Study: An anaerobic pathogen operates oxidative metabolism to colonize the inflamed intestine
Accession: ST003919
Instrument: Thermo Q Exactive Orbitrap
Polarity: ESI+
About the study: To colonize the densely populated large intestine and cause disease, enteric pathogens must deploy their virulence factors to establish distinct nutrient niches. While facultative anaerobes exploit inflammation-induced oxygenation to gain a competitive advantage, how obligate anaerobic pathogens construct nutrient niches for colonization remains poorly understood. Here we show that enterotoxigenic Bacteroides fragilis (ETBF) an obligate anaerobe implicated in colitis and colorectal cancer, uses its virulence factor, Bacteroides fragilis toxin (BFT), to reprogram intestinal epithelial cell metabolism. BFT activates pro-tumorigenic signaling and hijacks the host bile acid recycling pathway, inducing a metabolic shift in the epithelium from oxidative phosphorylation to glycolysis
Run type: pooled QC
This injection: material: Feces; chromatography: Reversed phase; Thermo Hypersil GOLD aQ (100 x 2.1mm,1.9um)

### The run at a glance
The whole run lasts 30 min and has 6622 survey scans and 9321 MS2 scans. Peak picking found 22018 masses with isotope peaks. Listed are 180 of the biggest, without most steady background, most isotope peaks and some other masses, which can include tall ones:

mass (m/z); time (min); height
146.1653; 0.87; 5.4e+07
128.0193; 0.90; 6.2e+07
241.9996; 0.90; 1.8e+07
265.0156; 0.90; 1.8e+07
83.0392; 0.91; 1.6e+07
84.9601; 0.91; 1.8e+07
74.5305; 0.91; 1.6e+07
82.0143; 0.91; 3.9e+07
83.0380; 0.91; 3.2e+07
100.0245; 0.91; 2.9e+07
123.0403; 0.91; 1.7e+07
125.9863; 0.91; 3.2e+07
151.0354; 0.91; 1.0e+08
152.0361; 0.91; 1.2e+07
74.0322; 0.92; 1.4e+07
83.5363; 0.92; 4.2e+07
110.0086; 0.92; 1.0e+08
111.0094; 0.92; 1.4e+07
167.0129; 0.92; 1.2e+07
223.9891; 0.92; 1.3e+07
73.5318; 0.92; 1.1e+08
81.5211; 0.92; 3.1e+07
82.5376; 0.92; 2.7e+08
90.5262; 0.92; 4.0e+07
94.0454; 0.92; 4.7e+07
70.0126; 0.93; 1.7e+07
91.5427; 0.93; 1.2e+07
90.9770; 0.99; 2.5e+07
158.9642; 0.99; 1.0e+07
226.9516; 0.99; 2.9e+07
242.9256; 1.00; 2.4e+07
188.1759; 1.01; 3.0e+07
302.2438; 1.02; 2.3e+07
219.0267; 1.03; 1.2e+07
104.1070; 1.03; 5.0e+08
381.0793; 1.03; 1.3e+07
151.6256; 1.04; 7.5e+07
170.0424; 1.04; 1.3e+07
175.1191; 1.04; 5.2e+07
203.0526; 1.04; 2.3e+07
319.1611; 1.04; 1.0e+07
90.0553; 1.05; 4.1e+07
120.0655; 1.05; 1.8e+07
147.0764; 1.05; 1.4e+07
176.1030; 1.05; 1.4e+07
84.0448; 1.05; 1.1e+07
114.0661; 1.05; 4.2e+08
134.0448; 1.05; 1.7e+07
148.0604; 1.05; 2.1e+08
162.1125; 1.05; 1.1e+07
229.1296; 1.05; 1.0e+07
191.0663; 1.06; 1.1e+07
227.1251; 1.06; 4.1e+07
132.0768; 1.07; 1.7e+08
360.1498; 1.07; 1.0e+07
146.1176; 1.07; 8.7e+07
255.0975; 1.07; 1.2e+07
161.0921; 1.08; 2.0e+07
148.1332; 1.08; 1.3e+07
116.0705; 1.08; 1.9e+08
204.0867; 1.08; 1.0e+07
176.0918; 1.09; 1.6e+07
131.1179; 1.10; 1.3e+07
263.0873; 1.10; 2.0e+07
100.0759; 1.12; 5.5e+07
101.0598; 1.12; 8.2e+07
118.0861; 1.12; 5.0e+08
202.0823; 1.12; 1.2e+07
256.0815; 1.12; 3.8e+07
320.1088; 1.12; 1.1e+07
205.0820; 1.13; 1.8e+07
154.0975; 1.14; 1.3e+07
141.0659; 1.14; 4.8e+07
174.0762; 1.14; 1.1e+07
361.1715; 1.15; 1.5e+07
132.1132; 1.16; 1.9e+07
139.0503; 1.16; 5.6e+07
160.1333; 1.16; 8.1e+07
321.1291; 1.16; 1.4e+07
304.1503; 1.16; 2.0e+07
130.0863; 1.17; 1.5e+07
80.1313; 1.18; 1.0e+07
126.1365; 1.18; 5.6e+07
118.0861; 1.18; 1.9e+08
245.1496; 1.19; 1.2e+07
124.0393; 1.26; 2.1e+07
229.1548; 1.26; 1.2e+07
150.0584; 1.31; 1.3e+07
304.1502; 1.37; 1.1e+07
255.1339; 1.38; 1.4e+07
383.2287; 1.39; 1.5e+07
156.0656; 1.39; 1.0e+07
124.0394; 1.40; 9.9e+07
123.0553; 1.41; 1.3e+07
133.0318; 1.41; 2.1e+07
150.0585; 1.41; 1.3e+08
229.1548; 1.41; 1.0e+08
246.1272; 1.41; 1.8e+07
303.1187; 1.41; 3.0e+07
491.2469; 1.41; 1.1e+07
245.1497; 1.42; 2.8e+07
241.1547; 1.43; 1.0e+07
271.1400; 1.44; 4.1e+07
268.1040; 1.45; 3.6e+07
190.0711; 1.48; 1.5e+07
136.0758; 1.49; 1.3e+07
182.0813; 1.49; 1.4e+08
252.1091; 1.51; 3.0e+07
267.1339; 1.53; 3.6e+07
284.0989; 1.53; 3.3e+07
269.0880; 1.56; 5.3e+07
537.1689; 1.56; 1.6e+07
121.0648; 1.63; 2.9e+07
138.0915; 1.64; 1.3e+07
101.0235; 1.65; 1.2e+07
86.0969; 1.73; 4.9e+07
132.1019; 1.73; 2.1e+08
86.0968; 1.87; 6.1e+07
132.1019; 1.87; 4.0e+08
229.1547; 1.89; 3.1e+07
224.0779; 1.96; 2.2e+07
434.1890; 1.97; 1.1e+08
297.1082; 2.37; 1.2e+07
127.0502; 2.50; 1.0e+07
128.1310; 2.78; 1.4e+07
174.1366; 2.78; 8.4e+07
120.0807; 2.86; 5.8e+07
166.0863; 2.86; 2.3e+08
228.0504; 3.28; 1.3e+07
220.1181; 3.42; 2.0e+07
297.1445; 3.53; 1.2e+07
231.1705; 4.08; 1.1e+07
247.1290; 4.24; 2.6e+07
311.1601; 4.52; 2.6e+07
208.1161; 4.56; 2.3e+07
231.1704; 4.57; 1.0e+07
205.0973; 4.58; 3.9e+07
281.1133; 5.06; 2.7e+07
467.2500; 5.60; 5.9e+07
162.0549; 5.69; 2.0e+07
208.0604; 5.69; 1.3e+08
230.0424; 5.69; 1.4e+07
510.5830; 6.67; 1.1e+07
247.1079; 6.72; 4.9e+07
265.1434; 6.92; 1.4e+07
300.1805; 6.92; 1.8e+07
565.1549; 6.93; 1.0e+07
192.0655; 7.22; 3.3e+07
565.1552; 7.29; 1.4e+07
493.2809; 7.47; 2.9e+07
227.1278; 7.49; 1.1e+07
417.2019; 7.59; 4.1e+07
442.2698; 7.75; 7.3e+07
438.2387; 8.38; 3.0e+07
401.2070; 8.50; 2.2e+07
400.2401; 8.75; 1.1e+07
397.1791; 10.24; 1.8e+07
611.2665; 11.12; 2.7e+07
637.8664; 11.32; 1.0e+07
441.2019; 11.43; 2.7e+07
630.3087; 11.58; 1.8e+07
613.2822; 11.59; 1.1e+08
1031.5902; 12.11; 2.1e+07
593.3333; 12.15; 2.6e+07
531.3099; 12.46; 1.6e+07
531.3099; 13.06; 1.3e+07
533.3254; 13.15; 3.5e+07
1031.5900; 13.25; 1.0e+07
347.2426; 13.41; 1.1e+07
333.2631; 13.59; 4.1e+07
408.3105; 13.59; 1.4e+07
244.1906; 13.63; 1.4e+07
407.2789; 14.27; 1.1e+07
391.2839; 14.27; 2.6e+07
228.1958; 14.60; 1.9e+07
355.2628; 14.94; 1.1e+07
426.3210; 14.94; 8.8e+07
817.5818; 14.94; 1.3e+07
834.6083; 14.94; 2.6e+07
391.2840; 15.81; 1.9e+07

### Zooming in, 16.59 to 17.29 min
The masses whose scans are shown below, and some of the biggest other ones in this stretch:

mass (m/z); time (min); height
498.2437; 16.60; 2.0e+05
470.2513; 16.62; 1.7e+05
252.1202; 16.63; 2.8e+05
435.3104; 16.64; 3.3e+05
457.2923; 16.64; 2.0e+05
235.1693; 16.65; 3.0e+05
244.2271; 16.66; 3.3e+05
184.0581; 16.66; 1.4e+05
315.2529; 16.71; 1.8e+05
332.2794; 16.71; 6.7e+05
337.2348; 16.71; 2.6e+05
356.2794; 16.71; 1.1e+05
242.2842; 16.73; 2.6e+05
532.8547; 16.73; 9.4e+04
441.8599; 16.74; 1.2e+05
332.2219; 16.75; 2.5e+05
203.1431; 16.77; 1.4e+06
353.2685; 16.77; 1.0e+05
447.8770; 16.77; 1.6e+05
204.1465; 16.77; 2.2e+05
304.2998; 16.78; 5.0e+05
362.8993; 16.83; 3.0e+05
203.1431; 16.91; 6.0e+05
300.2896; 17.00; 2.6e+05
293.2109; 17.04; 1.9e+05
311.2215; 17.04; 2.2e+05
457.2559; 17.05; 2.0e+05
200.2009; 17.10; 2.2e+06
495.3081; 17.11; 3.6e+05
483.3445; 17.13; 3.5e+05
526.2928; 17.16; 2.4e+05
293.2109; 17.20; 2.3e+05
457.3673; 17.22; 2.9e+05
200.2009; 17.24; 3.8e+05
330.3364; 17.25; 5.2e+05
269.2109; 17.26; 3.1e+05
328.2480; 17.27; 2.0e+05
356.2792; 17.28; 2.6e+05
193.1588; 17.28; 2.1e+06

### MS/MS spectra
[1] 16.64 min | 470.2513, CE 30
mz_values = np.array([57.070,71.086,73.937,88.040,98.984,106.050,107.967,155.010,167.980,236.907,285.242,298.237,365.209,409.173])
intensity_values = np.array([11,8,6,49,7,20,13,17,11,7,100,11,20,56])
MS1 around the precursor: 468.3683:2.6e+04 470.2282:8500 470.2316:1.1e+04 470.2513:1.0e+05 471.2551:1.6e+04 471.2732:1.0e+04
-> Tentatively the lipid LPS 14:0 (C20H40NO9P, [M+H]+). (p = 0.55).
Fragment ions:
- 57.070: C4H9+
- 71.086: C5H11+
- 88.040: C3H6NO2+
- 98.984: H4O4P+
- 106.050: C3H8NO3+
- 155.010: C3H8O5P+
- 285.242: C17H33O3+
- 298.237: C17H32NO3+
- 365.209: C17H34O6P+

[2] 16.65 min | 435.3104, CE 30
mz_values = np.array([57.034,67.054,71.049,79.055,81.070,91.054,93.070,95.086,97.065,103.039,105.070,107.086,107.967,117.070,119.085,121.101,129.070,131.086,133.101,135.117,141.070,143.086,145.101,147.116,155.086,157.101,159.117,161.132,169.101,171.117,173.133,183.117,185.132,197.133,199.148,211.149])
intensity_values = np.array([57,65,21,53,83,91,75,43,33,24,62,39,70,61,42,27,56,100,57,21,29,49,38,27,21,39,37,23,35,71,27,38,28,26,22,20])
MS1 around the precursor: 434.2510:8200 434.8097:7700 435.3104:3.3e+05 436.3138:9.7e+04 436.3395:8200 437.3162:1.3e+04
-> C26H43O5+; most likely C26H42O5 as [M+H]+. No structure assigned. (p = 0.77).
Fragment ions:
- 57.034: C3H5O+
- 67.054: C5H7+
- 71.049: C4H7O+
- 79.055: C6H7+
- 81.070: C6H9+
- 91.054: C7H7+
- 93.070: C7H9+
- 95.086: C7H11+
- 97.065: C6H9O+
- 103.039: C4H7O3+
- 105.070: C8H9+
- 107.086: C8H11+
- 117.070: C9H9+
- 119.085: C9H11+
- 121.101: C9H13+
- 129.070: C10H9+
- 131.086: C10H11+
- 133.101: C10H13+
- 135.117: C10H15+
- 141.070: C11H9+
- 143.086: C11H11+
- 145.101: C11H13+
- 147.116: C11H15+
- 155.086: C12H11+
- 157.101: C12H13+
- 159.117: C12H15+
- 161.132: C12H17+
- 169.101: C13H13+
- 171.117: C13H15+
- 173.133: C13H17+
- 183.117: C14H15+
- 185.132: C14H17+
- 197.133: C15H17+
- 199.148: C15H19+
- 211.149: C16H19+

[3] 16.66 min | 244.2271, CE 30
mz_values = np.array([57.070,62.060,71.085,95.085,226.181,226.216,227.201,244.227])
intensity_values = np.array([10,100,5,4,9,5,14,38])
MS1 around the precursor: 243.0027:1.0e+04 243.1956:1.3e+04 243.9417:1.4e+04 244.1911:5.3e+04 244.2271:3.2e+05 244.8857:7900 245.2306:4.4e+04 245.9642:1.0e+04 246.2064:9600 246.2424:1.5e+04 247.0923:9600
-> N-lauroylethanolamine, C14H29NO2, [M+H]+, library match (level 2). SMILES CCCCCCCCCCCC(=O)NCCO Shorthand NAE 12:0. Chain, branch and double-bond positions are not determined. Class: Organonitrogen compounds.
Fragment ions:
- 57.070: C4H9+
- 62.060: C2H8NO+
- 71.085: C5H11+
- 95.085: C7H11+
- 226.216: C14H28NO+
- 227.201: C14H27O2+
- 244.227: C14H30NO2+ (precursor)

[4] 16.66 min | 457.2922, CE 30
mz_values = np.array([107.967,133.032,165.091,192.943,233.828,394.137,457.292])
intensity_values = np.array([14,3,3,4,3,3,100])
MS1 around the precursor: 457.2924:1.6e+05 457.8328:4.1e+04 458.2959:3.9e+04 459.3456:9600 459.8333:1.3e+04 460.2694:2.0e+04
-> Elutes with scan 2, and together they fit one molecule, C26H42O5, as [M+H]+ there and [M+Na]+ here. The ion is then C26H42NaO5+.

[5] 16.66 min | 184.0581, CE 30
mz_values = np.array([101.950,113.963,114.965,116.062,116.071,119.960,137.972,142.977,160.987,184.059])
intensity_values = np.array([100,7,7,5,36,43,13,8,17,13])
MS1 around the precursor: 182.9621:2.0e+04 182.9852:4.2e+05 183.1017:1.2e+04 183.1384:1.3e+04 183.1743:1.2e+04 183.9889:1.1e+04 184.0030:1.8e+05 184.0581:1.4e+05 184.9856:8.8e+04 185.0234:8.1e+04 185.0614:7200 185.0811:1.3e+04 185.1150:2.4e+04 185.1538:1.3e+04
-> Likely inorganic or metal-containing ion. (p = 0.80) The spectrum may be mixed.

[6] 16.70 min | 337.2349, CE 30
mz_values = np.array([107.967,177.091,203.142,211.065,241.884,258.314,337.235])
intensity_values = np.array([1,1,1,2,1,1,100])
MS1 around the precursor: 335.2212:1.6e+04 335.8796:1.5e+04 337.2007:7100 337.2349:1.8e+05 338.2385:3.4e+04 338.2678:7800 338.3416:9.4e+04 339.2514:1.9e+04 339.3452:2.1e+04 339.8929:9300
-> The ion is C18H34NaO4+. This ion alone may not settle the call.

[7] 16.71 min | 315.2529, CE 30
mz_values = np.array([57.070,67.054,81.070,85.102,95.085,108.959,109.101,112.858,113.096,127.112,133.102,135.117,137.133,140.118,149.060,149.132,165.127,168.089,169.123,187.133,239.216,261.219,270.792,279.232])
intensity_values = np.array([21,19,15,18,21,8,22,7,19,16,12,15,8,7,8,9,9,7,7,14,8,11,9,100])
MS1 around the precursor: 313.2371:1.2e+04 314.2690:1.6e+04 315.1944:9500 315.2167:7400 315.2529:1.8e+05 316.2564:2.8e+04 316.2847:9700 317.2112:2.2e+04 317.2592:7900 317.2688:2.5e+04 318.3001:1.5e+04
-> Appears at about the same time as scan 6, and together they fit one molecule, C18H34O4, as [M+Na]+ there and [M+H]+ here. Tentatively the lipid FA 18:1;O2 (C18H34O4, [M+H]+). (p = 0.57).
Fragment ions:
- 57.070: C4H9+
- 67.054: C5H7+
- 81.070: C6H9+
- 85.102: C6H13+
- 95.085: C7H11+
- 109.101: C8H13+
- 113.096: C7H13O+
- 127.112: C8H15O+
- 133.102: C10H13+
- 135.117: C10H15+
- 137.133: C10H17+
- 149.132: C11H17+
- 165.127: C11H17O+
- 169.123: C10H17O2+
- 187.133: C10H19O3+
- 279.232: C18H31O2+

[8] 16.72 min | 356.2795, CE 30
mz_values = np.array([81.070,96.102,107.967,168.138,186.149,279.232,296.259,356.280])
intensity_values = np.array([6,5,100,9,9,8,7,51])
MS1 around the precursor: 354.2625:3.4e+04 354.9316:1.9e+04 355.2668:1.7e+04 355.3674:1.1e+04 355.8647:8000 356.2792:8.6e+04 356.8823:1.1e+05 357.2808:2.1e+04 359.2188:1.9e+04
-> The ion is C20H38NO4+. This ion alone may not settle the call. Much of the strong signal is not assigned to this ion. The spectrum may be mixed.

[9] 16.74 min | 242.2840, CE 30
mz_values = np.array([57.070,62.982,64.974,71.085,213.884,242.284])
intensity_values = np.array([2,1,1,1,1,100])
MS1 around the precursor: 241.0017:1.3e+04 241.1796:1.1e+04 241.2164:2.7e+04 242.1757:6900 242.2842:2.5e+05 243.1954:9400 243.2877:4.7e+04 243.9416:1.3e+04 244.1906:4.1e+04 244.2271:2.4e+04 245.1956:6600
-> The ion is C16H36N+. (p = 1.00). Likely class: Organonitrogen compounds.
Fragment ions:
- 57.070: C4H9+
- 71.085: C5H11+
- 242.284: C16H36N+ (precursor)

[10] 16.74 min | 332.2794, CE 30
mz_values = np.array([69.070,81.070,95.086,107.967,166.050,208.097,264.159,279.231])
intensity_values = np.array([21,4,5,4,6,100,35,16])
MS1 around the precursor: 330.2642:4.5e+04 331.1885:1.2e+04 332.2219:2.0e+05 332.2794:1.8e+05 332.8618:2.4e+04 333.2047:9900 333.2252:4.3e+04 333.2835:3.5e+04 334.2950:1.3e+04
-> Appears at about the same time as scan 7, and together they fit one molecule, C18H34O4, as [M+H]+ there and [M+NH4]+ here. The ion is then C18H38NO4+.

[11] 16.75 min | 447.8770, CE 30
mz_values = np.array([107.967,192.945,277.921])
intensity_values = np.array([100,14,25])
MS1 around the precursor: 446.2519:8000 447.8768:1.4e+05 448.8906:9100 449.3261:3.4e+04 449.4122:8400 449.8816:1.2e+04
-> Reads as salt cluster ion (N5O15Na6+). (p = 0.84)

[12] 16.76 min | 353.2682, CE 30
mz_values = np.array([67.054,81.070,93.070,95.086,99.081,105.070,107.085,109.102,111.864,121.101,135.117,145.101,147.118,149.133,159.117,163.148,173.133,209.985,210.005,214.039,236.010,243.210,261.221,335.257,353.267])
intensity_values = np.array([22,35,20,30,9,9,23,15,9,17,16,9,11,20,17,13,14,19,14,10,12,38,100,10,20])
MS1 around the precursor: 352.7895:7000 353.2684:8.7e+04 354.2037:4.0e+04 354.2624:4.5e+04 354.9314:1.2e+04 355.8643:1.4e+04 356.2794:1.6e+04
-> Tentatively the lipid MG 18:3 (C21H36O4, [M+H]+). (p = 0.55).
Fragment ions:
- 67.054: C5H7+
- 81.070: C6H9+
- 93.070: C7H9+
- 95.086: C7H11+
- 99.081: C6H11O+
- 105.070: C8H9+
- 107.085: C8H11+
- 109.102: C8H13+
- 121.101: C9H13+
- 135.117: C10H15+
- 145.101: C11H13+
- 147.118: C11H15+
- 149.133: C11H17+
- 159.117: C12H15+
- 163.148: C12H19+
- 173.133: C13H17+
- 243.210: C18H27+
- 261.221: C18H29O+
- 353.267: C21H37O4+ (precursor)

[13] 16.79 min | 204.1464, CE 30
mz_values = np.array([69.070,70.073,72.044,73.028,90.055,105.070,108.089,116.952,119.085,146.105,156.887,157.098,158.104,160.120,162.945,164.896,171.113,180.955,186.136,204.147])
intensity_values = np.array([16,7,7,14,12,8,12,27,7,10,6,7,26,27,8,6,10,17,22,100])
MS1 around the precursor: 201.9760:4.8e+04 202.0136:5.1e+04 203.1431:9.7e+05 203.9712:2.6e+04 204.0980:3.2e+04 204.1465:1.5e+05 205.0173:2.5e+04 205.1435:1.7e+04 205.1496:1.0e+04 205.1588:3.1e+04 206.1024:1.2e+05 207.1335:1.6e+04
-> The ion is C14H19O+. What was isolated is the M+1 isotope of that ion.

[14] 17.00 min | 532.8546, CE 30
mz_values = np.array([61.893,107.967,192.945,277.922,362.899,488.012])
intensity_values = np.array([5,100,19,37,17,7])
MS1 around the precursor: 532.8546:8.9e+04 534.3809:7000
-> Likely inorganic or metal-containing ion. (p = 0.80)

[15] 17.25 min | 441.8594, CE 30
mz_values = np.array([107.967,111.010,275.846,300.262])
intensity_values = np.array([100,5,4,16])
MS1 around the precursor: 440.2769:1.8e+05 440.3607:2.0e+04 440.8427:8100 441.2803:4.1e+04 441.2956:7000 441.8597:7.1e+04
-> Likely inorganic or metal-containing ion. (p = 0.65)

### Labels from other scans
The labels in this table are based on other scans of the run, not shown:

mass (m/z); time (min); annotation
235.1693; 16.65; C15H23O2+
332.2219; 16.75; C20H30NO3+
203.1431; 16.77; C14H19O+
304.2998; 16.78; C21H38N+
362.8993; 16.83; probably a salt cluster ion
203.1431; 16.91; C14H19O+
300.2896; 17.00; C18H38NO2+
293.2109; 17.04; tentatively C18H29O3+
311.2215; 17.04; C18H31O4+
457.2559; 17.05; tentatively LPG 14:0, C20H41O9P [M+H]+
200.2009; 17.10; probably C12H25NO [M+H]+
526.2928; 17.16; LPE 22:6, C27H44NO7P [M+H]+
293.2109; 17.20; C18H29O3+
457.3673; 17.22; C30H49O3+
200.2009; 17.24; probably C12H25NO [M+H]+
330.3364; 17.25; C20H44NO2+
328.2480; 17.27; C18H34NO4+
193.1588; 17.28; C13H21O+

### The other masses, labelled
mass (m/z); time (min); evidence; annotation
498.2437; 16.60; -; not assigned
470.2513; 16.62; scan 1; tentatively LPS 14:0, C20H40NO9P [M+H]+
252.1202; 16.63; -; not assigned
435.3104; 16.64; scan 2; probably C26H42O5 [M+H]+
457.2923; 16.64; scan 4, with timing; probably [M+Na]+ of the molecule that gives 435.3104 (C26H42O5)
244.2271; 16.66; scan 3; putatively N-lauroylethanolamine or an isomer, C14H29NO2 [M+H]+
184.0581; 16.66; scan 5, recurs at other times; probably an inorganic or metal-containing ion (perhaps background, or a peak's tail)
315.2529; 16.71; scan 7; tentatively FA 18:1;O2, C18H34O4 [M+H]+
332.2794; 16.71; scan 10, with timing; probably [M+NH4]+ of the molecule that gives 315.2529 (tentatively FA 18:1;O2)
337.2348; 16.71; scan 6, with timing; probably [M+Na]+ of the molecule that gives 315.2529 (tentatively FA 18:1;O2)
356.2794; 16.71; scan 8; probably C20H38NO4+ (the spectrum may be mixed)
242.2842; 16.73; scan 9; C16H36N+
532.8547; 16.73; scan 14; probably an inorganic or metal-containing ion
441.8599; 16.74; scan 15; probably an inorganic or metal-containing ion
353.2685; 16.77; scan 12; tentatively MG 18:3, C21H36O4 [M+H]+
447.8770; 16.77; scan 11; probably a salt cluster ion
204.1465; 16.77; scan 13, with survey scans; probably an isotope peak of 203.1431
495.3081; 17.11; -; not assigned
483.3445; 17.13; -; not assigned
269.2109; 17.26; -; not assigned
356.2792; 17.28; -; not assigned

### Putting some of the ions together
- At 16.64 min, 2 masses probably come from one molecule, C26H42O5: 435.3104 [M+H]+ and 457.2923 [M+Na]+.
- At 16.71 min, 3 masses probably come from one molecule, tentatively FA 18:1;O2 (C18H34O4): 315.2529 [M+H]+, 337.2348 [M+Na]+ and 332.2794 [M+NH4]+.